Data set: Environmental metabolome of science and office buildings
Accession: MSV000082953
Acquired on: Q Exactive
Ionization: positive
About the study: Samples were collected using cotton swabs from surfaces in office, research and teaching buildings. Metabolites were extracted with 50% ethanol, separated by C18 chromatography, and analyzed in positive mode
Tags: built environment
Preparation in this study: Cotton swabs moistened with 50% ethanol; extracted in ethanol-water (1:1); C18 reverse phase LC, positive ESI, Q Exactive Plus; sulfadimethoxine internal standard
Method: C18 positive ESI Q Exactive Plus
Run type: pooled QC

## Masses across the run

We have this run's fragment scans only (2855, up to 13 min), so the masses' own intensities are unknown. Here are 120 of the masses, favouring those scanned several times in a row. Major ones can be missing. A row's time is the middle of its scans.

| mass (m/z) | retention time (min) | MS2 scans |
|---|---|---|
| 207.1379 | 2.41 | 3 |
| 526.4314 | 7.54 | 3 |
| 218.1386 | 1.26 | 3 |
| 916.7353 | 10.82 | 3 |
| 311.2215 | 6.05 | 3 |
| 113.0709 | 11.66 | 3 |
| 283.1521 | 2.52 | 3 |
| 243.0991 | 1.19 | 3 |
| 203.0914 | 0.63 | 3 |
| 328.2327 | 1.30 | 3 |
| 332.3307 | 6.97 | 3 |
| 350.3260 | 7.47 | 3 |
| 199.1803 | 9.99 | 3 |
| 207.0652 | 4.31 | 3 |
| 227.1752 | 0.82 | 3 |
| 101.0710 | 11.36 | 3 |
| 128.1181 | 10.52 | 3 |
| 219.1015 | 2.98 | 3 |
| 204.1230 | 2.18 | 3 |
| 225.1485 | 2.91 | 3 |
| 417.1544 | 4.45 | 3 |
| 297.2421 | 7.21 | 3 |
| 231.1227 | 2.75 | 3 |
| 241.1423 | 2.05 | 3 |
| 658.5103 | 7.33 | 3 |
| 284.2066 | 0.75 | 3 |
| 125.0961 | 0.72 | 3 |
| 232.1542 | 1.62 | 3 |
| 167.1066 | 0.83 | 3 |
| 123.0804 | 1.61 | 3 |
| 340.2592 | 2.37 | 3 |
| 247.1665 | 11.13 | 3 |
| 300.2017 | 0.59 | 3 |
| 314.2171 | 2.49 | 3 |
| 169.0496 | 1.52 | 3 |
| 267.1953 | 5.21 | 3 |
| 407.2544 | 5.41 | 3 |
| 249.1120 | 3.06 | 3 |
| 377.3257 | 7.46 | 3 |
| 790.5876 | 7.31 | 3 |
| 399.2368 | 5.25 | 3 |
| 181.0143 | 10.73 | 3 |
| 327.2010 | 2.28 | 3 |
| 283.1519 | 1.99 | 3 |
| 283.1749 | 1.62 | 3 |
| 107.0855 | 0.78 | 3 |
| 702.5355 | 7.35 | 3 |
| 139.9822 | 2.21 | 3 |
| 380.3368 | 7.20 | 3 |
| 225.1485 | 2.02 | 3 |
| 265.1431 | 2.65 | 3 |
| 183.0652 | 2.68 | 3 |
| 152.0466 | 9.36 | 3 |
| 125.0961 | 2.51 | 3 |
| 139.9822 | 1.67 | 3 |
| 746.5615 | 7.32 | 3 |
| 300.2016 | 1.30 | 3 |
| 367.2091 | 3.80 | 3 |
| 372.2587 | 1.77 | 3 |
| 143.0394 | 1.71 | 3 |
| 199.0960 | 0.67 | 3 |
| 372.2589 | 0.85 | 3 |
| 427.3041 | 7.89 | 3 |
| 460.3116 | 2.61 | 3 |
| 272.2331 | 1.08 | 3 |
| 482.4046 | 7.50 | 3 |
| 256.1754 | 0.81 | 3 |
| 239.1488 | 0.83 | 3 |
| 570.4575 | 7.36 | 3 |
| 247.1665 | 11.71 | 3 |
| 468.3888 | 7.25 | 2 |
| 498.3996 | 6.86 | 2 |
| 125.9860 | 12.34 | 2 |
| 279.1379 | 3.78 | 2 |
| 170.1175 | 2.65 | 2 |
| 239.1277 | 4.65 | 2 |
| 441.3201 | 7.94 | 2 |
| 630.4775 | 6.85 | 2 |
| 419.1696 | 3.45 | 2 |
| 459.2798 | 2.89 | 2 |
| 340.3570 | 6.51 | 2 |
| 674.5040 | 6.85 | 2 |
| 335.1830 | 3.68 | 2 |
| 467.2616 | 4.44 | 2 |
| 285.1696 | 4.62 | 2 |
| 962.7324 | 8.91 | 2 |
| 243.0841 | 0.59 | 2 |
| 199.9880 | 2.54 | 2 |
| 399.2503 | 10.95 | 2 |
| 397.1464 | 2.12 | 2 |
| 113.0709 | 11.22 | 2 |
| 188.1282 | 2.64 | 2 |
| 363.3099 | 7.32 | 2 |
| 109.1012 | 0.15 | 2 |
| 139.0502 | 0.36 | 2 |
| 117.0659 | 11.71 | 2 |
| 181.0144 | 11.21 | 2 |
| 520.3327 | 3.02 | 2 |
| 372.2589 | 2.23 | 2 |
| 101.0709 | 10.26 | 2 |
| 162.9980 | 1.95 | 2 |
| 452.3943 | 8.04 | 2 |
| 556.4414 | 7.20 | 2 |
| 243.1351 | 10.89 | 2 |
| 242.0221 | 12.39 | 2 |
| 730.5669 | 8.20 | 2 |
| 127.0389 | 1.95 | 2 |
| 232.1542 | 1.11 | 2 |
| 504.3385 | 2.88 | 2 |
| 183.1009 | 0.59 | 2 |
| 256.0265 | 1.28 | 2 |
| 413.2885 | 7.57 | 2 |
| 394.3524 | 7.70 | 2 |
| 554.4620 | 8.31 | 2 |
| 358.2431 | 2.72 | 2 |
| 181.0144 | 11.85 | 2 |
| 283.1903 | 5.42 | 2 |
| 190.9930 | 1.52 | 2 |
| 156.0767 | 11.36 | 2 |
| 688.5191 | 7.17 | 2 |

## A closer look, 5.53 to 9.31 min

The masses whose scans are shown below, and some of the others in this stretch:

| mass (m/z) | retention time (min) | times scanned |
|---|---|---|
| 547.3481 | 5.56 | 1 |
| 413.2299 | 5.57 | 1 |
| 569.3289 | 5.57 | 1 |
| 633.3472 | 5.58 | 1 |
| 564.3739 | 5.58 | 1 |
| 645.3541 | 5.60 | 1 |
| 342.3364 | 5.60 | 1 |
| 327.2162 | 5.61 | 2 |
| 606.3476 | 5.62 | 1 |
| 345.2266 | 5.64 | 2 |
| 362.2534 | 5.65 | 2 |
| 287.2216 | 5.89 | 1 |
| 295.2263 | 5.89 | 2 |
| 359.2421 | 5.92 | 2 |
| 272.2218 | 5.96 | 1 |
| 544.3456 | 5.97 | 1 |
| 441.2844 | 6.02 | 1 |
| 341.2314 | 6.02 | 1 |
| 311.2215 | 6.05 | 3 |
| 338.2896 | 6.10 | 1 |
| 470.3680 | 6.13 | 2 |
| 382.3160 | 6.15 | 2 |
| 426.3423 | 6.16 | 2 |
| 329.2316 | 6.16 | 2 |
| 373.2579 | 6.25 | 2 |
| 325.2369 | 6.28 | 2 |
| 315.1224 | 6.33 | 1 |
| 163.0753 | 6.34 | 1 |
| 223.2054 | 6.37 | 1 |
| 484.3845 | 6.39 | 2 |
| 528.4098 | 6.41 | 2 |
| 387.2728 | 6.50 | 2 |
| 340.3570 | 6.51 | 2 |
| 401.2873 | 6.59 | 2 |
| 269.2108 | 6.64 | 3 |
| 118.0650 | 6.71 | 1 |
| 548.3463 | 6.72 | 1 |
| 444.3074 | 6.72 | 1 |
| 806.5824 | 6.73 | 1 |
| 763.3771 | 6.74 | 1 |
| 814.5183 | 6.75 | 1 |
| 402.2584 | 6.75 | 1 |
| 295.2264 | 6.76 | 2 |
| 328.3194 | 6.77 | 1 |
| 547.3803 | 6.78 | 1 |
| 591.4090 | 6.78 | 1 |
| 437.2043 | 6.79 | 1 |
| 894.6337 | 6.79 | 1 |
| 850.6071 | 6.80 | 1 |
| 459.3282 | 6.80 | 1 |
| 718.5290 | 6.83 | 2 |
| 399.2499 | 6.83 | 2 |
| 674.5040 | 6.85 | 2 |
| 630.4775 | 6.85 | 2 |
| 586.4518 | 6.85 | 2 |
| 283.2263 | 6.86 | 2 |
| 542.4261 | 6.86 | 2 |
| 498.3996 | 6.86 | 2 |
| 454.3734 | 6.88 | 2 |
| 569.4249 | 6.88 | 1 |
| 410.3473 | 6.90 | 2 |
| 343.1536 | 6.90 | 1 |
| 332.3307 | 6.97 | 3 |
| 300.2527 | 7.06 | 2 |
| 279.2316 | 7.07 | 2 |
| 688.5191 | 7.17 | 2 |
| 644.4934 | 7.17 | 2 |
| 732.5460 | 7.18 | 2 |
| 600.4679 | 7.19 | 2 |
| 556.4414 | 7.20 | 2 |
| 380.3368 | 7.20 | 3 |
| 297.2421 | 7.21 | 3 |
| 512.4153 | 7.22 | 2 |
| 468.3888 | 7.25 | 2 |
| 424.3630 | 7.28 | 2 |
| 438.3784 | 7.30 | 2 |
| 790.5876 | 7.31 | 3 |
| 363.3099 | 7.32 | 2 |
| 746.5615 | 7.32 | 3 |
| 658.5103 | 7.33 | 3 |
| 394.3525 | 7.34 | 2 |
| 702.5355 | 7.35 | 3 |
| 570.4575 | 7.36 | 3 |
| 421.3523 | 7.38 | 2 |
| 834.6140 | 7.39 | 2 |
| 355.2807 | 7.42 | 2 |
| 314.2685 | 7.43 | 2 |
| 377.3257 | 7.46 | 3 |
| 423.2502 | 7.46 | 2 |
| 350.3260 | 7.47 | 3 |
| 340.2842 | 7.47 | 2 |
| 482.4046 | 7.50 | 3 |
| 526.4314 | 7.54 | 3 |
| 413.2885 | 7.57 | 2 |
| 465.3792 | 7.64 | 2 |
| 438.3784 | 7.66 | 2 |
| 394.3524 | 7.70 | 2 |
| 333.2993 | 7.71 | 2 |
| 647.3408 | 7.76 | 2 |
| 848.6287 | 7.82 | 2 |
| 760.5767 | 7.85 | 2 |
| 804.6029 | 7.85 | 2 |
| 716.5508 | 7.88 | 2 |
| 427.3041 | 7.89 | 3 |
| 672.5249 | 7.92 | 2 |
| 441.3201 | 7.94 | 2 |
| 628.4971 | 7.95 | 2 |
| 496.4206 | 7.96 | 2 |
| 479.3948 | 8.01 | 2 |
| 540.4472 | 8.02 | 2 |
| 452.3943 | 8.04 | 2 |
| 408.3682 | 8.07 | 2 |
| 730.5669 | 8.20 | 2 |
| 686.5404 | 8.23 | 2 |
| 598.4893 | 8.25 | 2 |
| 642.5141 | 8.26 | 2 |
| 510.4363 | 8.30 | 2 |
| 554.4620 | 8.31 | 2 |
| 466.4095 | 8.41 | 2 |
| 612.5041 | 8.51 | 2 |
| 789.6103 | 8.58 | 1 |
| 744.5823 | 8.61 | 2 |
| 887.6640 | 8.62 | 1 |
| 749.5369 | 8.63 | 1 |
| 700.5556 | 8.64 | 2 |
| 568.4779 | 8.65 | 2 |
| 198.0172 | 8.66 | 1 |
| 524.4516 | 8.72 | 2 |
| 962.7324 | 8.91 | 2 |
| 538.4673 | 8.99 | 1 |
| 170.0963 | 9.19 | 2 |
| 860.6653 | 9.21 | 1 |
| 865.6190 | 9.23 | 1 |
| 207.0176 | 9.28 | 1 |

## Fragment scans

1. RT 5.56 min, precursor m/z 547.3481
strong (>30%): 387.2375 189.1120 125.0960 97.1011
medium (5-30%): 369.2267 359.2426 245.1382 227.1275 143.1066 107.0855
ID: C28H51O10+; most likely C28H50O10 as [M+H]+. No structure assigned.
Peaks:
  387.2375 C20H35O7+ (loss of C8H16O3)
  369.2267 C20H33O6+ (loss of C8H18O4)
  359.2426 C19H35O6+ (loss of C9H16O4)
  245.1382 C12H21O5+
  227.1275 C12H19O4+
  189.1120 C9H17O4+
  143.1066 C8H15O2+
  125.0960 C8H13O+
  107.0855 C8H11+
  97.1011 C7H13+

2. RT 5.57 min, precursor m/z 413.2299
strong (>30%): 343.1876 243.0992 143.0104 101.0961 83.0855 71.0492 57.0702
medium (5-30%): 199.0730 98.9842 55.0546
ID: C18H38O8P+; most likely C18H37O8P as [M+H]+. No structure assigned.
Candidates for C18H37O8P [M+H]+, with the chance of each:
  bis(2-butoxyethyl) 2-(4-oxobutoxy)ethyl phosphate, CCCCOCCOP(=O)(OCCOCCCC)OCCOCCCC=O (7%)
  CCCCOCCOP(=O)(OCCOCCCC)OCCOCCC(C)=O (in silico) (7%)
  something else (86%)
Peaks:
  343.1876 C14H32O7P+ (loss of C4H6O)
  243.0992 C8H20O6P+ (loss of C10H18O2)
  199.0730 C6H16O5P+
  143.0104 C2H8O5P+
  101.0961 C6H13O+
  98.9842 H4O4P+
  83.0855 C6H11+
  71.0492 C4H7O+
  57.0702 C4H9+
  55.0546 C4H7+

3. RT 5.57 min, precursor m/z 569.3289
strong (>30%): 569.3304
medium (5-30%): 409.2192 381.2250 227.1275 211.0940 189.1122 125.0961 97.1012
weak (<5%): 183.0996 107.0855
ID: Elutes with scan 1, and together they fit one molecule, C28H50O10, as [M+H]+ there and [M+Na]+ here. So this ion is probably C28H50NaO10+.
Peaks:
  569.3304 C28H50NaO10+ (precursor)
  409.2192 C20H34NaO7+ (loss of C8H16O3)
  381.2250 C19H34NaO6+ (loss of C9H16O4)
  227.1275 C12H19O4+
  211.0940 C9H16NaO4+
  189.1122 C9H17O4+
  183.0996 C8H16NaO3+
  125.0961 C8H13O+
  107.0855 C8H11+
  97.1012 C7H13+

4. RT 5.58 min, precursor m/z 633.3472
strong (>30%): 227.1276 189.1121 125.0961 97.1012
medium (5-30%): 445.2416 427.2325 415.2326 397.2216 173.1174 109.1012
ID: Tentative composition C31H53O13+. Another ion of the same compound would help confirm this.
Peaks:
  445.2416 C22H37O9+ (loss of C9H16O4)
  427.2325 C22H35O8+
  415.2326 C21H35O8+
  397.2216 C21H33O7+
  227.1276 C12H19O4+
  189.1121 C9H17O4+
  173.1174 C9H17O3+
  125.0961 C8H13O+
  109.1012 C8H13+
  97.1012 C7H13+

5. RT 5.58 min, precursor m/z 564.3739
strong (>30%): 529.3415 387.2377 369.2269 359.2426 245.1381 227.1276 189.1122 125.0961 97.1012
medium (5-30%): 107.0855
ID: Elutes with scan 1, and together they fit one molecule, C28H50O10, as [M+H]+ there and [M+NH4]+ here. Going by this scan only: Tentative formulas, best first: C28H54NO10+ 0.59. If C28H54NO10+: assigned product ions: 387.2377 C20H35O7+, 359.2426 C19H35O6+, 245.1381 C12H21O5+, 227.1276 C12H19O4+, 189.1122 C9H17O4+, 125.0961 C8H13O+, 107.0855 C8H11+, 97.1012 C7H13+.

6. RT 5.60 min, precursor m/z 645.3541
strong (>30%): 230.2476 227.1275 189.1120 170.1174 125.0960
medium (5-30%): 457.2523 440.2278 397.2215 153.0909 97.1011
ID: Low-mass fragments fit 170.1174 C9H16NO2+, 125.0960 C8H13O+, 97.1011 C7H13+.

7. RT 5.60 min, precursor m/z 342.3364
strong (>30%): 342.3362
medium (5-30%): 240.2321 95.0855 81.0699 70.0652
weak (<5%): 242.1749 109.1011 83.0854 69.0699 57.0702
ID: Tentative composition C21H44NO2+. Another ion of the same compound would help confirm this.
Peaks:
  342.3362 C21H44NO2+ (precursor)
  240.2321 C15H30NO+ (loss of C6H14O)
  109.1011 C8H13+
  95.0855 C7H11+
  83.0854 C6H11+
  81.0699 C6H9+
  70.0652 C4H8N+
  69.0699 C5H9+
  57.0702 C4H9+

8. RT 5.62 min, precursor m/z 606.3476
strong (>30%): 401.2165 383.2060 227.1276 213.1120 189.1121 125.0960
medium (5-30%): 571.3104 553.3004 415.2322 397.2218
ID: Tentative composition C29H52NO12+.
Peaks:
  571.3104 C29H47O11+ (loss of H2O + NH3)
  553.3004 C29H45O10+ (loss of 2 H2O + NH3)
  415.2322 C21H35O8+ (loss of C8H17NO4)
  401.2165 C20H33O8+
  397.2218 C21H33O7+
  383.2060 C20H31O7+
  227.1276 C12H19O4+
  213.1120 C11H17O4+
  189.1121 C9H17O4+
  125.0960 C8H13O+

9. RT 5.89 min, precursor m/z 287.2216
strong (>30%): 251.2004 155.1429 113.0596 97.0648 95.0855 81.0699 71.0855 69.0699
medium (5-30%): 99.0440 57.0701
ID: C16H31O4+; most likely C16H30O4 as [M+H]+. No structure assigned.
Peaks:
  251.2004 C16H27O2+ (loss of 2 H2O)
  155.1429 C10H19O+ (loss of C6H12O3)
  113.0596 C6H9O2+ (loss of C10H22O2)
  99.0440 C5H7O2+ (loss of C11H24O2)
  97.0648 C6H9O+ (loss of C10H22O3)
  95.0855 C7H11+ (loss of C9H20O4)
  81.0699 C6H9+
  71.0855 C5H11+
  69.0699 C5H9+
  57.0701 C4H9+

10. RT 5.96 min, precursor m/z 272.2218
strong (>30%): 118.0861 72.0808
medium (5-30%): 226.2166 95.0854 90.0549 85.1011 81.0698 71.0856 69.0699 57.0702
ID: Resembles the [M+H]+ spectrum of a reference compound (CCCCCCCCC(=O)NC(CCC)C(=O)O, m/z 258.2064); the precursor differs by +CH2. That gives C15H29NO3 ([M+H]+). Reads as one more CH2 (methylated form or homolog).
Peaks:
  226.2166 C14H28NO+ (loss of CH2O2)
  118.0861 C5H12NO2+ (loss of C10H18O)
  95.0854 C7H11+ (loss of C8H19NO3)
  85.1011 C6H13+ (loss of C9H17NO3)
  81.0698 C6H9+ (loss of C9H21NO3)
  72.0808 C4H10N+
  71.0856 C5H11+
  69.0699 C5H9+
  57.0702 C4H9+

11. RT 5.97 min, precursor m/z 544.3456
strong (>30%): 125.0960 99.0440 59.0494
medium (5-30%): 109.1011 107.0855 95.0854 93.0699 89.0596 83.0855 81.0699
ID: C28H50NO9+; most likely C28H46O9 as [M+NH4]+. No structure assigned.
Peaks:
  125.0960 C8H13O+
  109.1011 C8H13+
  107.0855 C8H11+
  99.0440 C5H7O2+
  95.0854 C7H11+
  93.0699 C7H9+
  89.0596 C4H9O2+
  83.0855 C6H11+
  81.0699 C6H9+
  59.0494 C3H7O+

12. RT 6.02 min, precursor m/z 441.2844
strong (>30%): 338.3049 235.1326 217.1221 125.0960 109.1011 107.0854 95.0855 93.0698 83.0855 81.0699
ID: Low-mass fragments fit 125.0960 C8H13O+, 109.1011 C8H13+, 107.0854 C8H11+, 95.0855 C7H11+, 93.0698 C7H9+, 83.0855 C6H11+, 81.0699 C6H9+.

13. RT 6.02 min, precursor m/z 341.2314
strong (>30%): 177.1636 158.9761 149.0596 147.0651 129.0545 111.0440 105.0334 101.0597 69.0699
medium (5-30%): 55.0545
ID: Tentative composition C19H33O5+. Another ion of the same compound would help confirm this.
Peaks:
  177.1636 C13H21+ (loss of C6H12O5)
  149.0596 C9H9O2+
  147.0651 C6H11O4+ (loss of C13H22O)
  129.0545 C6H9O3+
  111.0440 C6H7O2+
  105.0334 C7H5O+
  101.0597 C5H9O2+
  69.0699 C5H9+
  55.0545 C4H7+

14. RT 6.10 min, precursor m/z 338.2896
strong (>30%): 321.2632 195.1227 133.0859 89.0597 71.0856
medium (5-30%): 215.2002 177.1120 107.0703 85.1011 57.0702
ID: C17H40NO5+; most likely C17H36O5 as [M+NH4]+. No structure assigned.
Candidates for C17H36O5 [M+NH4]+, with the chance of each:
  2-[2-[2-(2-nonoxyethoxy)ethoxy]ethoxy]ethanol, CCCCCCCCCOCCOCCOCCOCCO (29%)
  2-[2-[2-[2-(7-methyloctoxy)ethoxy]ethoxy]ethoxy]ethanol, CC(C)CCCCCCOCCOCCOCCOCCO (18%)
  2-[2-[2-[2-(6-methyloctoxy)ethoxy]ethoxy]ethoxy]ethanol, CCC(C)CCCCCOCCOCCOCCOCCO (9%)
  something else (44%)
Peaks:
  321.2632 C17H37O5+ (loss of NH3)
  195.1227 C8H19O5+ (loss of C9H21N)
  107.0703 C4H11O3+
  85.1011 C6H13+
  71.0856 C5H11+
  57.0702 C4H9+

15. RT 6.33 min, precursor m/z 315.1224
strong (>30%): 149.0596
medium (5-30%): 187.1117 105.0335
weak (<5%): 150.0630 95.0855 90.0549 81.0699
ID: Tentatively Diethylene glycol dibenzoate, O=C(OCCOCCOC(=O)c1ccccc1)c1ccccc1 (C18H18O5, [M+H]+).
Candidates for C18H18O5 [M+H]+, with the chance of each:
  Diethylene glycol dibenzoate, O=C(OCCOCCOC(=O)c1ccccc1)c1ccccc1 (60%)
  something else (40%)
Peaks:
  187.1117 C13H15O+ (loss of C5H4O4)
  149.0596 C9H9O2+ (loss of C9H10O3)
  105.0335 C7H5O+
  81.0699 C6H9+

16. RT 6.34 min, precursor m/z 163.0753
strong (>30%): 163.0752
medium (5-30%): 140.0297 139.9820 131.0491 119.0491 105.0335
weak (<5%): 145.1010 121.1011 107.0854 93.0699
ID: C10H11O2+; most likely C10H10O2 as [M+H]+. No structure assigned.
Candidates for C10H10O2 [M+H]+, with the chance of each:
  Benzoylacetone, CC(=O)CC(=O)c1ccccc1 (25%)
  7a-methyl-5,6-dihydroindene-1,7-dione, CC12C(=O)C=CC1=CCCC2=O (14%)
  2,3,4,5-tetrahydro-1-benzoxepin-3-one, O=C1CCc2ccccc2OC1 (5%)
  Allyl benzoate, C=CCOC(=O)c1ccccc1 (5%)
  something else (51%)
Peaks:
  163.0752 C10H11O2+ (precursor)
  131.0491 C9H7O+ (loss of CH4O)
  119.0491 C8H7O+ (loss of C2H4O)
  107.0854 C8H11+ (loss of C2O2)
  105.0335 C7H5O+ (loss of C3H6O)
  93.0699 C7H9+ (loss of C3H2O2)

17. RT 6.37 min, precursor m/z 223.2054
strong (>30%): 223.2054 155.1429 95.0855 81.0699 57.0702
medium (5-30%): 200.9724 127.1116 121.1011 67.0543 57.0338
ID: Composition C15H27O+; not identified further.
Peaks:
  223.2054 C15H27O+ (precursor)
  155.1429 C10H19O+ (loss of C5H8)
  127.1116 C8H15O+ (loss of C7H12)
  121.1011 C9H13+ (loss of C6H14O)
  95.0855 C7H11+ (loss of C8H16O)
  81.0699 C6H9+ (loss of C9H18O)
  67.0543 C5H7+ (loss of C10H20O)
  57.0702 C4H9+ (loss of C11H18O)
  57.0338 C3H5O+ (loss of C12H22)

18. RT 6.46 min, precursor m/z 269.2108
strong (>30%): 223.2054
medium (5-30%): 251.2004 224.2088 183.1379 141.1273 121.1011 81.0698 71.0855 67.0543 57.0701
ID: C16H29O3+; most likely C16H28O3 as [M+H]+. No structure assigned.
Peaks:
  251.2004 C16H27O2+ (loss of H2O)
  223.2054 C15H27O+ (loss of CH2O2)
  183.1379 C11H19O2+ (loss of C5H10O)
  141.1273 C9H17O+ (loss of C7H12O2)
  121.1011 C9H13+ (loss of C7H16O3)
  81.0698 C6H9+ (loss of C10H20O3)
  71.0855 C5H11+ (loss of C11H18O3)
  67.0543 C5H7+
  57.0701 C4H9+

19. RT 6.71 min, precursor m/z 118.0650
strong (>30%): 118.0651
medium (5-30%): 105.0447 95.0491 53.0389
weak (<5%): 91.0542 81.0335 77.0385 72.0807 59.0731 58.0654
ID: Tentative composition C8H8N+.

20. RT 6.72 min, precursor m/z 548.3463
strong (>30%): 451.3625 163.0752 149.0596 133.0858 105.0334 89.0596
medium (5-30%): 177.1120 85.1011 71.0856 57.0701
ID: [M+NH4]+ of C24H50O10S; a weak lead is CCCCCCCCCCCCOCCOCCOCCOCCOCCOCCOS(=O)(=O)O or something close to it.
Peaks:
  451.3625 C24H51O7+ (loss of H3NO3S)
  177.1120 C8H17O4+
  163.0752 C10H11O2+
  149.0596 C9H9O2+
  133.0858 C6H13O3+
  105.0334 C7H5O+
  89.0596 C4H9O2+
  85.1011 C6H13+
  71.0856 C5H11+
  57.0701 C4H9+

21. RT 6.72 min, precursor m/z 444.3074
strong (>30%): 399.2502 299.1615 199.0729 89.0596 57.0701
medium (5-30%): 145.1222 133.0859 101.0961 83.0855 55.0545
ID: Tentative composition C20H47NO7P+.
Peaks:
  399.2502 C18H40O7P+ (loss of C2H7N)
  299.1615 C12H28O6P+ (loss of C8H19NO)
  199.0729 C6H16O5P+
  145.1222 C8H17O2+
  133.0859 C6H13O3+
  101.0961 C6H13O+
  89.0596 C4H9O2+
  83.0855 C6H11+
  57.0701 C4H9+
  55.0545 C4H7+

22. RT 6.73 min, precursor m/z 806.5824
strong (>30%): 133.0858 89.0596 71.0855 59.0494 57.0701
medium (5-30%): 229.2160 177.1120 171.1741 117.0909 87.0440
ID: [M+NH4]+ of C39H80O15; a weak lead is CCCCCCCCCCCOCCOCCOCCOCCOCCOCCOCCOCCOCCOCCOCCOCCOCCOCCO or something close to it.
Candidates for C39H80O15 [M+NH4]+, with the chance of each:
  CCCCCCCCCCCOCCOCCOCCOCCOCCOCCOCCOCCOCCOCCOCCOCCOCCOCCO (38%)
  something else (62%)
Peaks:
  229.2160 C14H29O2+
  177.1120 C8H17O4+
  171.1741 C11H23O+
  133.0858 C6H13O3+
  117.0909 C6H13O2+
  89.0596 C4H9O2+
  87.0440 C4H7O2+
  71.0855 C5H11+
  59.0494 C3H7O+
  57.0701 C4H9+

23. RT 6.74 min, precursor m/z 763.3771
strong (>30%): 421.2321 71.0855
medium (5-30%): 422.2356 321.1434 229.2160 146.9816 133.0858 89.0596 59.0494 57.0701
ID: Low-mass fragments fit 133.0858 C6H13O3+, 89.0596 C4H9O2+, 71.0855 C5H11+, 59.0494 C3H7O+, 57.0701 C4H9+. Often a marker: 133.0858 (polyethylene glycol unit), 89.0596 (polyethylene glycol unit); isomers are possible.

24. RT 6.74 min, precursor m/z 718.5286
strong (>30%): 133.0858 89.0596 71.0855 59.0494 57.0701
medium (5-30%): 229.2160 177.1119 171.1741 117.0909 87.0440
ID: Tentative composition C35H76NO13+.
Candidates for C35H72O13 [M+NH4]+, with the chance of each:
  CCCCCCCCOCC(C)OCC(C)OCC(C)OCCOCCOCCOCCOCCOCCOCCOCCOCCO (in silico) (21%)
  something else (79%)
Peaks:
  229.2160 C14H29O2+
  177.1119 C8H17O4+
  171.1741 C11H23O+
  133.0858 C6H13O3+
  117.0909 C6H13O2+
  89.0596 C4H9O2+
  87.0440 C4H7O2+
  71.0855 C5H11+
  59.0494 C3H7O+
  57.0701 C4H9+

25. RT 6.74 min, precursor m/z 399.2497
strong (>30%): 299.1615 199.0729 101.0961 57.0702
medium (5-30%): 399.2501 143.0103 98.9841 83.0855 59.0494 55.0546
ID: [M+H]+ of C18H39O7P, probably Tri(butoxyethyl)phosphate, CCCCOCCOP(=O)(OCCOCCCC)OCCOCCCC.
Candidates for C18H39O7P [M+H]+, with the chance of each:
  Tri(butoxyethyl)phosphate, CCCCOCCOP(=O)(OCCOCCCC)OCCOCCCC (80%)
  something else (20%)
Peaks:
  399.2501 C18H40O7P+ (precursor)
  299.1615 C12H28O6P+ (loss of C6H12O)
  199.0729 C6H16O5P+
  143.0103 C2H8O5P+
  101.0961 C6H13O+
  98.9841 H4O4P+
  83.0855 C6H11+
  59.0494 C3H7O+
  57.0702 C4H9+
  55.0546 C4H7+

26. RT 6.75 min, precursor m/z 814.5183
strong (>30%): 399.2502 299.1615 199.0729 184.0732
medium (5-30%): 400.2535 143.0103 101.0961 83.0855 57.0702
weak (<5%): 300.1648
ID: Tentatively Tri(butoxyethyl)phosphate, CCCCOCCOP(=O)(OCCOCCCC)OCCOCCCC (C18H39O7P, [2M+NH4]+). Another ion of the same compound would help confirm this.
Peaks:
  399.2502 C18H40O7P+
  299.1615 C12H28O6P+
  199.0729 C6H16O5P+
  184.0732 C5H15NO4P+
  143.0103 C2H8O5P+
  101.0961 C6H13O+
  83.0855 C6H11+
  57.0702 C4H9+

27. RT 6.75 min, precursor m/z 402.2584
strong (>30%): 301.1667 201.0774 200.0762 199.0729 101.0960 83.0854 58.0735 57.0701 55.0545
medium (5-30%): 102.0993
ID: Low-mass fragments fit 101.0960 C6H13O+, 83.0854 C6H11+, 57.0701 C4H9+, 55.0545 C4H7+.

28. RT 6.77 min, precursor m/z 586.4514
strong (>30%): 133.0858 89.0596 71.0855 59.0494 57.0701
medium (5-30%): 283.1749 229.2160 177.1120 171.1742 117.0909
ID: [M+NH4]+ of C29H60O10; a weak lead is CCCCCCCCCCCOCCOCCOCCOCCOCCOCCOCCOCCOCCO or something close to it.
Peaks:
  283.1749 C12H27O7+
  229.2160 C14H29O2+
  177.1120 C8H17O4+
  171.1742 C11H23O+
  133.0858 C6H13O3+
  117.0909 C6H13O2+
  89.0596 C4H9O2+
  71.0855 C5H11+
  59.0494 C3H7O+
  57.0701 C4H9+

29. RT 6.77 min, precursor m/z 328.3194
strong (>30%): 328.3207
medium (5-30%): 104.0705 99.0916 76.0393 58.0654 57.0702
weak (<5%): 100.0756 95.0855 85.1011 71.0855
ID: C20H42NO2+; most likely C20H41NO2 as [M+H]+. No structure assigned.
Peaks:
  328.3207 C20H42NO2+ (precursor)
  104.0705 C4H10NO2+
  100.0756 C5H10NO+
  95.0855 C7H11+
  85.1011 C6H13+
  76.0393 C2H6NO2+
  71.0855 C5H11+
  58.0654 C3H8N+
  57.0702 C4H9+

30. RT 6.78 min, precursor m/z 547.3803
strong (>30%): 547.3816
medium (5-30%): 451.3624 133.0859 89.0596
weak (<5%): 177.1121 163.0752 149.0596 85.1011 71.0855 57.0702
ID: C27H56NaO9+; most likely C27H56O9 as [M+Na]+. No structure assigned. Another ion of the same compound would help confirm this.
Peaks:
  547.3816 C27H56NaO9+ (precursor)
  451.3624 C24H51O7+ (loss of C3H5NaO2)
  177.1121 C8H17O4+
  163.0752 C10H11O2+
  149.0596 C9H9O2+
  133.0859 C6H13O3+
  89.0596 C4H9O2+
  85.1011 C6H13+
  71.0855 C5H11+
  57.0702 C4H9+

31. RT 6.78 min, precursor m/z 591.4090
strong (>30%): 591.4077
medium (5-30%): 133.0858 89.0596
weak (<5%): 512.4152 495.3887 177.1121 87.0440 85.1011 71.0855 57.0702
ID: Appears at about the same time as scan 28, and the two masses fit one molecule, C29H60O10, as [M+NH4]+ there and [M+Na]+ here. The ion is then C29H60NaO10+.
Peaks:
  591.4077 C29H60NaO10+ (precursor)
  495.3887 C26H55O8+ (loss of C3H5NaO2)
  177.1121 C8H17O4+
  133.0858 C6H13O3+
  89.0596 C4H9O2+
  87.0440 C4H7O2+
  85.1011 C6H13+
  71.0855 C5H11+
  57.0702 C4H9+

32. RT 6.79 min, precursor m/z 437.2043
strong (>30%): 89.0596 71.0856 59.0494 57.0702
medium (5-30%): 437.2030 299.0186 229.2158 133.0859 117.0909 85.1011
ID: Elutes with scan 25, and the two masses fit one molecule, C18H39O7P, as [M+H]+ there and [M+K]+ here. Without that clue: Low-mass fragments fit 133.0859 C6H13O3+, 117.0909 C6H13O2+, 89.0596 C4H9O2+, 85.1011 C6H13+, 71.0856 C5H11+, 59.0494 C3H7O+, 57.0702 C4H9+. Often a marker: 133.0859 (polyethylene glycol unit), 89.0596 (polyethylene glycol unit); isomers are possible. Tentative formulas, best first: C23H30N2NaO5+ 0.09.

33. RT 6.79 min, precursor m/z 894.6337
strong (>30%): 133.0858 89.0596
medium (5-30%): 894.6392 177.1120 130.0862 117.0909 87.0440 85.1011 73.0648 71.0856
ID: [M+NH4]+ of C43H88O17; a weak lead is CCCCCCCCCCCOCCOCCOCCOCCOCCOCCOCCOCCOCCOCCOCCOCCOCCOCCOCCOCCO or something close to it.
Peaks:
  894.6392 C43H92NO17+ (precursor)
  177.1120 C8H17O4+
  133.0858 C6H13O3+
  117.0909 C6H13O2+
  89.0596 C4H9O2+
  87.0440 C4H7O2+
  85.1011 C6H13+
  73.0648 C4H9O+
  71.0856 C5H11+

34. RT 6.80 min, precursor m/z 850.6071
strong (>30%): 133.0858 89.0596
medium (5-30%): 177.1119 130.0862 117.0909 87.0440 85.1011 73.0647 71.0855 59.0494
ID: [M+NH4]+ of C41H84O16; a weak lead is CCCCCCCCCCCOCCOCCOCCOCCOCCOCCOCCOCCOCCOCCOCCOCCOCCOCCOCCO or something close to it. Class: Organooxygen compounds.
Candidates for C41H84O16 [M+NH4]+, with the chance of each:
  CCCCCCCCCCCOCCOCCOCCOCCOCCOCCOCCOCCOCCOCCOCCOCCOCCOCCOCCO (40%)
  something else (60%)
Peaks:
  177.1119 C8H17O4+
  133.0858 C6H13O3+
  117.0909 C6H13O2+
  89.0596 C4H9O2+
  87.0440 C4H7O2+
  85.1011 C6H13+
  73.0647 C4H9O+
  71.0855 C5H11+
  59.0494 C3H7O+

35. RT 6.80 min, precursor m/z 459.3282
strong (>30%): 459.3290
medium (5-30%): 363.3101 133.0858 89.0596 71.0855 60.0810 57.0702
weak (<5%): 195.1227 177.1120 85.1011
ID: C23H48NaO7+; most likely C23H48O7 as [M+Na]+. No structure assigned. Another ion of the same compound would help confirm this.
Peaks:
  459.3290 C23H48NaO7+ (precursor)
  363.3101 C20H43O5+ (loss of C3H5NaO2)
  195.1227 C8H19O5+
  177.1120 C8H17O4+
  133.0858 C6H13O3+
  89.0596 C4H9O2+
  85.1011 C6H13+
  71.0855 C5H11+
  57.0702 C4H9+

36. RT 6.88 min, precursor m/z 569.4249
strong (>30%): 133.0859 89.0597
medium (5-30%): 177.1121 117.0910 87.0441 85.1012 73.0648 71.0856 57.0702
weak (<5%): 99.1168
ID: Appears at about the same time as scan 28, and the two masses fit one molecule, C29H60O10, as [M+NH4]+ there and [M+H]+ here. [M+H]+ of C29H60O10; a weak lead is CCCCCCCCCCCOCCOCCOCCOCCOCCOCCOCCOCCOCCO or something close to it. Class: Organooxygen compounds.
Peaks:
  177.1121 C8H17O4+
  133.0859 C6H13O3+
  117.0910 C6H13O2+
  89.0597 C4H9O2+
  87.0441 C4H7O2+
  85.1012 C6H13+
  73.0648 C4H9O+
  71.0856 C5H11+
  57.0702 C4H9+

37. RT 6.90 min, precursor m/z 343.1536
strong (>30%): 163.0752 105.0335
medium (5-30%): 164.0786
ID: Tentatively Di(propylene glycol) dibenzoate, CC(COCC(C)OC(=O)c1ccccc1)OC(=O)c1ccccc1 (C20H22O5, [M+H]+).
Candidates for C20H22O5 [M+H]+, with the chance of each:
  Di(propylene glycol) dibenzoate, CC(COCC(C)OC(=O)c1ccccc1)OC(=O)c1ccccc1 (61%)
  2-(2-benzoyloxypropoxy)propyl benzoate, CC(COC(=O)c1ccccc1)OCC(C)OC(=O)c1ccccc1 (11%)
  3-(3-benzoyloxypropoxy)propyl benzoate, O=C(OCCCOCCCOC(=O)c1ccccc1)c1ccccc1 (10%)
  2-(1-benzoyloxypropan-2-yloxy)propyl benzoate, CC(COC(=O)c1ccccc1)OC(C)COC(=O)c1ccccc1 (9%)
  something else (9%)
Peaks:
  163.0752 C10H11O2+ (loss of C10H12O3)
  105.0335 C7H5O+

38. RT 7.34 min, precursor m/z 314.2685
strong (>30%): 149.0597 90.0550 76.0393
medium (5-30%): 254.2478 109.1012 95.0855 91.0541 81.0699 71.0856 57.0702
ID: Composition C18H36NO3+; not identified further. Class: Carboxylic acids and derivatives.
Peaks:
  254.2478 C16H32NO+ (loss of C2H4O2)
  109.1012 C8H13+
  95.0855 C7H11+
  91.0541 C7H7+
  90.0550 C3H8NO2+
  81.0699 C6H9+
  76.0393 C2H6NO2+
  71.0856 C5H11+
  57.0702 C4H9+

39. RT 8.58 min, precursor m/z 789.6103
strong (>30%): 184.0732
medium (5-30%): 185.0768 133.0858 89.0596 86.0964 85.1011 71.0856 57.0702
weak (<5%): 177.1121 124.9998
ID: Tentative composition C43H86N2O8P+.
Peaks:
  184.0732 C5H15NO4P+
  124.9998 C2H6O4P+
  86.0964 C5H12N+
  85.1011 C6H13+
  71.0856 C5H11+
  57.0702 C4H9+

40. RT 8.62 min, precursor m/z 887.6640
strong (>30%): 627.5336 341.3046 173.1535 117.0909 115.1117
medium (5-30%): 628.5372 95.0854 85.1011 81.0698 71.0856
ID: Tentative composition C46H95O15+. Another ion of the same compound would help confirm this.
Peaks:
  341.3046 C21H41O3+
  173.1535 C10H21O2+
  117.0909 C6H13O2+
  115.1117 C7H15O+
  95.0854 C7H11+
  85.1011 C6H13+
  81.0698 C6H9+
  71.0856 C5H11+

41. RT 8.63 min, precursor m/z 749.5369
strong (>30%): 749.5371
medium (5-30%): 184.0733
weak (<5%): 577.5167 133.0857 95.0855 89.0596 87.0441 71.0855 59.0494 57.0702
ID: Low-mass fragments fit 133.0857 C6H13O3+, 95.0855 C7H11+, 89.0596 C4H9O2+, 87.0441 C4H7O2+, 71.0855 C5H11+, 59.0494 C3H7O+, 57.0702 C4H9+. Often a marker: 89.0596 (polyethylene glycol unit); isomers are possible.

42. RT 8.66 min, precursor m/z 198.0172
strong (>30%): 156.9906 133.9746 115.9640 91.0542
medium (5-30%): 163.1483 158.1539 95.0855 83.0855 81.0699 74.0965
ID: No annotation.

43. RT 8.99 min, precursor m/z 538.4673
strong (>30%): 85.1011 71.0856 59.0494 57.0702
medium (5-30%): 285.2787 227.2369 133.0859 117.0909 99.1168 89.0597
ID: C29H64NO7+; most likely C29H60O7 as [M+NH4]+. No structure assigned.
Candidates for C29H60O7 [M+NH4]+, with the chance of each:
  CCCCCCCCCCCCCOCC(C)OCC(C)OCC(C)OCC(C)OCCOCCO (25%)
  CCCCCCCCCCCCCCOCC(C)OCC(C)OCC(C)OCCOCCOCCO (4%)
  CCCCCCCCCCCCCCCOCC(C)OCC(C)OCCOCCOCCOCCO (3%)
  something else (68%)
Peaks:
  285.2787 C18H37O2+
  227.2369 C15H31O+
  117.0909 C6H13O2+
  99.1168 C7H15+
  85.1011 C6H13+
  71.0856 C5H11+
  59.0494 C3H7O+
  57.0702 C4H9+

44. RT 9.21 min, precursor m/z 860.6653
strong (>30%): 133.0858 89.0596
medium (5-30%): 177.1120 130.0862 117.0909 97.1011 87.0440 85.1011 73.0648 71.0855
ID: [M+NH4]+ of C44H90O14; a weak lead is CCCCCCCCCCCCCCCCCCOCCOCCOCCOCCOCCOCCOCCOCCOCCOCCOCCOCCOCCO or something close to it.
Peaks:
  177.1120 C8H17O4+
  133.0858 C6H13O3+
  117.0909 C6H13O2+
  97.1011 C7H13+
  89.0596 C4H9O2+
  87.0440 C4H7O2+
  85.1011 C6H13+
  73.0648 C4H9O+
  71.0855 C5H11+

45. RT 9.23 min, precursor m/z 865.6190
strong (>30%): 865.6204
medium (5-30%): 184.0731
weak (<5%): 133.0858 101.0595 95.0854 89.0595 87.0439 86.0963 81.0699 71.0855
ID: Comes out with scan 44, and the two masses fit one molecule, C44H90O14, as [M+NH4]+ there and [M+Na]+ here. From this scan alone: Low-mass fragments fit 133.0858 C6H13O3+, 101.0595 C5H9O2+, 95.0854 C7H11+, 89.0595 C4H9O2+, 87.0439 C4H7O2+, 86.0963 C5H12N+, 81.0699 C6H9+, 71.0855 C5H11+.

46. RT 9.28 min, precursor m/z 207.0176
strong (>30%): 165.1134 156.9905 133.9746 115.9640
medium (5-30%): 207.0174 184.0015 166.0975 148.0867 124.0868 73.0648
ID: Unassigned.

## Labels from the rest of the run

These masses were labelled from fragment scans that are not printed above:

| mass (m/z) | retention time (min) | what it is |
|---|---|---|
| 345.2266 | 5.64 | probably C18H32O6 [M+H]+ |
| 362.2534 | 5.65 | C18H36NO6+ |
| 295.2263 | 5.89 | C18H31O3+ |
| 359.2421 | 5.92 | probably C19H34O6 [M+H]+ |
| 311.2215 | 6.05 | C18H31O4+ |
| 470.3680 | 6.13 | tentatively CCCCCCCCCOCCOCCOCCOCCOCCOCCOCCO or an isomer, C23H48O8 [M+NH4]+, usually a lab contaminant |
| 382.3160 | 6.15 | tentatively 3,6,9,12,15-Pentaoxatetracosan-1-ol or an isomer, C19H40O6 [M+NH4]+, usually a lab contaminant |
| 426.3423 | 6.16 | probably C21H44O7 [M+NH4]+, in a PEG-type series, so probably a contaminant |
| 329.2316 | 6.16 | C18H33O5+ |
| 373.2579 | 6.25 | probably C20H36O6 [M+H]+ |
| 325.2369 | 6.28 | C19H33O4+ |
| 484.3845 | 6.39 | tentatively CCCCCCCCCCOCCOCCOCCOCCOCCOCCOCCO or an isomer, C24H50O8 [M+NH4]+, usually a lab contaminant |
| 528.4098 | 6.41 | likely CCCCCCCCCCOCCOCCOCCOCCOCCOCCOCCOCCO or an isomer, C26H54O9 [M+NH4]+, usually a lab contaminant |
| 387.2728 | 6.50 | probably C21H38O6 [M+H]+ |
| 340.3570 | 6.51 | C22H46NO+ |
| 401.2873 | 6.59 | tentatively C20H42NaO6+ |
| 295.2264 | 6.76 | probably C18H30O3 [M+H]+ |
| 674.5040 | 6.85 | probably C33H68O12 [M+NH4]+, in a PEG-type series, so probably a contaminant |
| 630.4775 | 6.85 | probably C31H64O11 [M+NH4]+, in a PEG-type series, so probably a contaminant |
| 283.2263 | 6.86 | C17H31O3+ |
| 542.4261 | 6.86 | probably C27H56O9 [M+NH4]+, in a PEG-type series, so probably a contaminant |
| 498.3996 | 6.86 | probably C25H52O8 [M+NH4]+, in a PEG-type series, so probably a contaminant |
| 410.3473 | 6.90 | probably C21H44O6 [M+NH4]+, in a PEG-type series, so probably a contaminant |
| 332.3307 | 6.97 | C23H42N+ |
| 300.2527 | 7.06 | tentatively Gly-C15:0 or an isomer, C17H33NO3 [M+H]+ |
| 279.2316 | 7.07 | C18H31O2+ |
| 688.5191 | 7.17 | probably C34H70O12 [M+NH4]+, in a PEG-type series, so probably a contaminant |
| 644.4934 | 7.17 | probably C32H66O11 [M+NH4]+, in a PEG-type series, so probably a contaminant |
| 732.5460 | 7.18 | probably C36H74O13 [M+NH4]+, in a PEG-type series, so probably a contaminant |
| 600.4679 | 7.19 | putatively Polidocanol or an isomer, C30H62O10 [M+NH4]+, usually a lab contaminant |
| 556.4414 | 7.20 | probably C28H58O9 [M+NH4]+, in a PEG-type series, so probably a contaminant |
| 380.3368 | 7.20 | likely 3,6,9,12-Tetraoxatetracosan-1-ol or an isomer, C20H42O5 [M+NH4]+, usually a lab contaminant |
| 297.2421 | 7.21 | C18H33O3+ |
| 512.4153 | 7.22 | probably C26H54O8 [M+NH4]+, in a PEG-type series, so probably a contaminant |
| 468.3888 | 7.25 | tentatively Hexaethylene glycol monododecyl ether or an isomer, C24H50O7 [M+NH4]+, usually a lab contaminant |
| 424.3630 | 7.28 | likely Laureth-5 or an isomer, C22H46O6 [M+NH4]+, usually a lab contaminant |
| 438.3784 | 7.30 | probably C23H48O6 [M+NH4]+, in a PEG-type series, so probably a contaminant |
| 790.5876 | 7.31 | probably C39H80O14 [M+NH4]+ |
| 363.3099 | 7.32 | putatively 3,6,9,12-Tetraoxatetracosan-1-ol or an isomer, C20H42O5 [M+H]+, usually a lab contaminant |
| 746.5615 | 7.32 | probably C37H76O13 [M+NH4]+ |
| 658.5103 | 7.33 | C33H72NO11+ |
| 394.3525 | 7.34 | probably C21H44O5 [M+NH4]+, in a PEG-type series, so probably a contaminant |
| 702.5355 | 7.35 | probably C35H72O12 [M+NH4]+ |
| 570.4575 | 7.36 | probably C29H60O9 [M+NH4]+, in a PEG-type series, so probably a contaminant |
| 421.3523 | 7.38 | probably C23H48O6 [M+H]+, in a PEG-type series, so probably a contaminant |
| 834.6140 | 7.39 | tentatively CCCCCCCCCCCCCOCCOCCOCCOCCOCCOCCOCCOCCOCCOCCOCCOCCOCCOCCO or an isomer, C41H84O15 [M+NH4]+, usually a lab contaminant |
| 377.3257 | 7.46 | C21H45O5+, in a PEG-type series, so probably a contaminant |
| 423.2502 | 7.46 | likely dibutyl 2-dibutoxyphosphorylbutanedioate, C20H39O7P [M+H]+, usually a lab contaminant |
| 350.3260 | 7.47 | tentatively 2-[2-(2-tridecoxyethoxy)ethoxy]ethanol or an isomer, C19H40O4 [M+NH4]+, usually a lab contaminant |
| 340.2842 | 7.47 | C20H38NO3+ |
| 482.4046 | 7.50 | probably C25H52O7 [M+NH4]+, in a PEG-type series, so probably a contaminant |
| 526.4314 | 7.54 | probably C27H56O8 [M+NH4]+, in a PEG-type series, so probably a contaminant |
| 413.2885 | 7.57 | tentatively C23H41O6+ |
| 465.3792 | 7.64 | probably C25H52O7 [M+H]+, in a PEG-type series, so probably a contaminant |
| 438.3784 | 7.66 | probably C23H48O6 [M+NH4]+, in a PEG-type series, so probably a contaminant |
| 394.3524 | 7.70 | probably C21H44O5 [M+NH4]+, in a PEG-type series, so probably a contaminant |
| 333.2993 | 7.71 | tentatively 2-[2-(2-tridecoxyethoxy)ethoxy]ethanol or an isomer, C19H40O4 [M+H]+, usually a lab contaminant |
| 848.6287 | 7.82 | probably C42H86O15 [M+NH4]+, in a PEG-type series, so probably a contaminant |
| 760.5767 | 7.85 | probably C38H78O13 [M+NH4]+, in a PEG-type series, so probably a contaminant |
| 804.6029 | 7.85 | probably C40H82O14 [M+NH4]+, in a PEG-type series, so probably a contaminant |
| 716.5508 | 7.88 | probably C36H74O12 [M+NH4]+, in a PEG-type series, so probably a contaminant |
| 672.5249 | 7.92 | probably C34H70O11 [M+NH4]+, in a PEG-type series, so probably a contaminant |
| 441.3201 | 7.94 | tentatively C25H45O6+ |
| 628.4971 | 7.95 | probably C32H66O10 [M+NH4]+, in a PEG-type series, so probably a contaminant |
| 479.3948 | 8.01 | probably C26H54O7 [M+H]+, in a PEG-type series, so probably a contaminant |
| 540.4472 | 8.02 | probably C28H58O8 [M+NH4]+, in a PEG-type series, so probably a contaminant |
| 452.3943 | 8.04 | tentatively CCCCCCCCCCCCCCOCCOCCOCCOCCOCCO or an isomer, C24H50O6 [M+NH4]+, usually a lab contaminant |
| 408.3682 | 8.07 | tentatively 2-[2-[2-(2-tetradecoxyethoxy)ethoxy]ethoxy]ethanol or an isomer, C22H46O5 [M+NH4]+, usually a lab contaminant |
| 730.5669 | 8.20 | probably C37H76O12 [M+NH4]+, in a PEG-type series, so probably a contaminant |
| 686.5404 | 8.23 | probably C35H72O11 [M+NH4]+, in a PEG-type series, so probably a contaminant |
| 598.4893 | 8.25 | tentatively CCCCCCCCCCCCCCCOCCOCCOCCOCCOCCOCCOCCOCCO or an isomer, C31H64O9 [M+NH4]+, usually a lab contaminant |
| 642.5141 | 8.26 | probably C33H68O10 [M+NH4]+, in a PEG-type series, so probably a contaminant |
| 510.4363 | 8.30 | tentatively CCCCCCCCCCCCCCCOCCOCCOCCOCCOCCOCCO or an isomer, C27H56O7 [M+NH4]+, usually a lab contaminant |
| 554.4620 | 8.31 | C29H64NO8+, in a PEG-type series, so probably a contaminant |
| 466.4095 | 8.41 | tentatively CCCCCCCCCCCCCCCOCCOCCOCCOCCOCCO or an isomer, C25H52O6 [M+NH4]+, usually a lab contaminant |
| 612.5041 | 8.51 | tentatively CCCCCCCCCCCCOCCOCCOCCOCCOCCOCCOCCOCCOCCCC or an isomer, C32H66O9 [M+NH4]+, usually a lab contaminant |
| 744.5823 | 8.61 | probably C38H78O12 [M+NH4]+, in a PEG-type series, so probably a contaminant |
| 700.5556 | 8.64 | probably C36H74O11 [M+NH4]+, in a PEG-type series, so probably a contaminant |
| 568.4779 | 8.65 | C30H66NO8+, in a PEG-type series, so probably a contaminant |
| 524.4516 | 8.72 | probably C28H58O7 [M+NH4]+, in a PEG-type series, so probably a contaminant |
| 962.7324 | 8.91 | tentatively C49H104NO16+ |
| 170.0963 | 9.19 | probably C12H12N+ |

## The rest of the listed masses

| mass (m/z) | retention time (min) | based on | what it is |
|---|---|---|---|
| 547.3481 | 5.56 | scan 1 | probably C28H50O10 [M+H]+ |
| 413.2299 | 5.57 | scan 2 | probably C18H37O8P [M+H]+ |
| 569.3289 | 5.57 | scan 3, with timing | probably [M+Na]+ of the molecule that gives 547.3481 (C28H50O10) |
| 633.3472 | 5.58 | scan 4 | tentatively C31H53O13+ |
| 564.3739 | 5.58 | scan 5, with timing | probably [M+NH4]+ of the molecule that gives 547.3481 (C28H50O10) |
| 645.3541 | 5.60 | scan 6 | unassigned |
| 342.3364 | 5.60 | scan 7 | tentatively C21H44NO2+ |
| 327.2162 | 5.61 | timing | probably [M+H-H2O]+ of the molecule that gives 345.2266 (C18H32O6) |
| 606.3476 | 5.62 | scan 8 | tentatively C29H52NO12+ |
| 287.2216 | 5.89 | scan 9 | probably C16H30O4 [M+H]+ |
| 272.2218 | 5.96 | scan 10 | probably C15H29NO3 [M+H]+ |
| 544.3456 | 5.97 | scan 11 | probably C28H46O9 [M+NH4]+ |
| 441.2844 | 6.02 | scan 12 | unassigned |
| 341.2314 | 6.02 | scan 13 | tentatively C19H33O5+ |
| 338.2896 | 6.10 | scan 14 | probably C17H36O5 [M+NH4]+, in a PEG-type series, so probably a contaminant |
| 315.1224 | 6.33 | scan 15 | tentatively Diethylene glycol dibenzoate, C18H18O5 [M+H]+, usually a lab contaminant |
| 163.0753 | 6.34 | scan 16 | probably C10H10O2 [M+H]+ |
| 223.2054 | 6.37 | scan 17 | C15H27O+ |
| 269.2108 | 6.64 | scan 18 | probably C16H28O3 [M+H]+ |
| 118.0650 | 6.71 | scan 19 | tentatively C8H8N+ |
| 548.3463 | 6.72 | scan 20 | tentatively CCCCCCCCCCCCOCCOCCOCCOCCOCCOCCOS(=O)(=O)O or an isomer, C24H50O10S [M+NH4]+, usually a lab contaminant |
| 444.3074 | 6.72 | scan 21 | tentatively C20H47NO7P+ |
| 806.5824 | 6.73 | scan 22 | tentatively CCCCCCCCCCCOCCOCCOCCOCCOCCOCCOCCOCCOCCOCCOCCOCCOCCOCCO or an isomer, C39H80O15 [M+NH4]+, usually a lab contaminant |
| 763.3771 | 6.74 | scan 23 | unassigned |
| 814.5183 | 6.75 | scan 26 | tentatively Tri(butoxyethyl)phosphate, C18H39O7P [2M+NH4]+, usually a lab contaminant |
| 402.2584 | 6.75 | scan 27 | unassigned |
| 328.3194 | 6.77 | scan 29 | probably C20H41NO2 [M+H]+ |
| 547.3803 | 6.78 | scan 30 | probably C27H56O9 [M+Na]+ |
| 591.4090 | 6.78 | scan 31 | probably C29H60O10 [M+Na]+ |
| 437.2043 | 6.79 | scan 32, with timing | probably [M+K]+ of the molecule that gives 399.2499 (likely Tri(butoxyethyl)phosphate), usually a lab contaminant |
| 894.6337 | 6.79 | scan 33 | tentatively CCCCCCCCCCCOCCOCCOCCOCCOCCOCCOCCOCCOCCOCCOCCOCCOCCOCCOCCOCCO or an isomer, C43H88O17 [M+NH4]+, usually a lab contaminant |
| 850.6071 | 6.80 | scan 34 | tentatively CCCCCCCCCCCOCCOCCOCCOCCOCCOCCOCCOCCOCCOCCOCCOCCOCCOCCOCCO or an isomer, C41H84O16 [M+NH4]+, usually a lab contaminant |
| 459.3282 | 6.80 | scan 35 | probably C23H48O7 [M+Na]+ |
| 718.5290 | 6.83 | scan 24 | tentatively C35H76NO13+, in a PEG-type series, so probably a contaminant |
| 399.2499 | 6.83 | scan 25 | likely Tri(butoxyethyl)phosphate, C18H39O7P [M+H]+, usually a lab contaminant |
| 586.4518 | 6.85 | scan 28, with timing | probably [M+NH4]+ of the molecule that gives 569.4249 (tentatively CCCCCCCCCCCOCCOCCOCCOCCOCCOCCOCCOCCOCCO or an isomer), usually a lab contaminant |
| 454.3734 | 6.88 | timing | probably [M+NH4]+ of the molecule that gives 459.3282 (C23H48O7) |
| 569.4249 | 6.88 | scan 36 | tentatively CCCCCCCCCCCOCCOCCOCCOCCOCCOCCOCCOCCOCCO or an isomer, C29H60O10 [M+H]+, usually a lab contaminant |
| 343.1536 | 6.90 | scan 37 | tentatively Di(propylene glycol) dibenzoate, C20H22O5 [M+H]+, usually a lab contaminant |
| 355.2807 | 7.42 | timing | probably [M+Na]+ of the molecule that gives 350.3260 (tentatively 2-[2-(2-tridecoxyethoxy)ethoxy]ethanol or an isomer), usually a lab contaminant |
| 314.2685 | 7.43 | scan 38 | C18H36NO3+ |
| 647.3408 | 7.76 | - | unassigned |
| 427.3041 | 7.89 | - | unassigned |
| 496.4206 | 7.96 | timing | probably [M+NH4]+ of the molecule that gives 479.3948 (C26H54O7), in a PEG-type series, so probably a contaminant |
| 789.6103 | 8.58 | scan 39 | tentatively C43H86N2O8P+ |
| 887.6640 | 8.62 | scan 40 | tentatively C46H95O15+ |
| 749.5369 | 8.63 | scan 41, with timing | probably [M+Na]+ of the molecule that gives 744.5823 (C38H78O12), in a PEG-type series, so probably a contaminant |
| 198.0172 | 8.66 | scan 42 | unassigned |
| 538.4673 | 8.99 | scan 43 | probably C29H60O7 [M+NH4]+ |
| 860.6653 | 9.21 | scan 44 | tentatively CCCCCCCCCCCCCCCCCCOCCOCCOCCOCCOCCOCCOCCOCCOCCOCCOCCOCCOCCO or an isomer, C44H90O14 [M+NH4]+, usually a lab contaminant |
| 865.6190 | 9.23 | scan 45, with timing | probably [M+Na]+ of the molecule that gives 860.6653 (C44H90O14), usually a lab contaminant |
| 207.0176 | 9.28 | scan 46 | unassigned |

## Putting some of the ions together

- At 5.56 min, 3 masses probably come from one molecule, C28H50O10: 547.3481 [M+H]+, 569.3289 [M+Na]+ and 564.3739 [M+NH4]+.
- At 5.64 min, 2 masses probably come from one molecule, C18H32O6: 345.2266 [M+H]+ and 327.2162 [M+H-H2O]+.
- At 6.80 min, 2 masses probably come from one molecule, C23H48O7: 459.3282 [M+Na]+ and 454.3734 [M+NH4]+.
- At 6.83 min, 2 masses probably come from one molecule, likely Tri(butoxyethyl)phosphate (C18H39O7P), usually a lab contaminant: 399.2499 [M+H]+ and 437.2043 [M+K]+.
- At 6.88 min, 2 masses probably come from one molecule, tentatively CCCCCCCCCCCOCCOCCOCCOCCOCCOCCOCCOCCOCCO or an isomer (C29H60O10), usually a lab contaminant: 569.4249 [M+H]+ and 586.4518 [M+NH4]+.
- At 7.47 min, 2 masses probably come from one molecule, tentatively 2-[2-(2-tridecoxyethoxy)ethoxy]ethanol or an isomer (C19H40O4), usually a lab contaminant: 350.3260 [M+NH4]+ and 355.2807 [M+Na]+.
- At 8.01 min, 2 masses probably come from one molecule, C26H54O7, in a PEG-type series, so probably a contaminant: 479.3948 [M+H]+ and 496.4206 [M+NH4]+.
- At 8.61 min, 2 masses probably come from one molecule, C38H78O12, in a PEG-type series, so probably a contaminant: 744.5823 [M+NH4]+ and 749.5369 [M+Na]+.
- At 9.21 min, 2 masses probably come from one molecule, tentatively CCCCCCCCCCCCCCCCCCOCCOCCOCCOCCOCCOCCOCCOCCOCCOCCOCCOCCOCCO or an isomer (C44H90O14), usually a lab contaminant: 860.6653 [M+NH4]+ and 865.6190 [M+Na]+.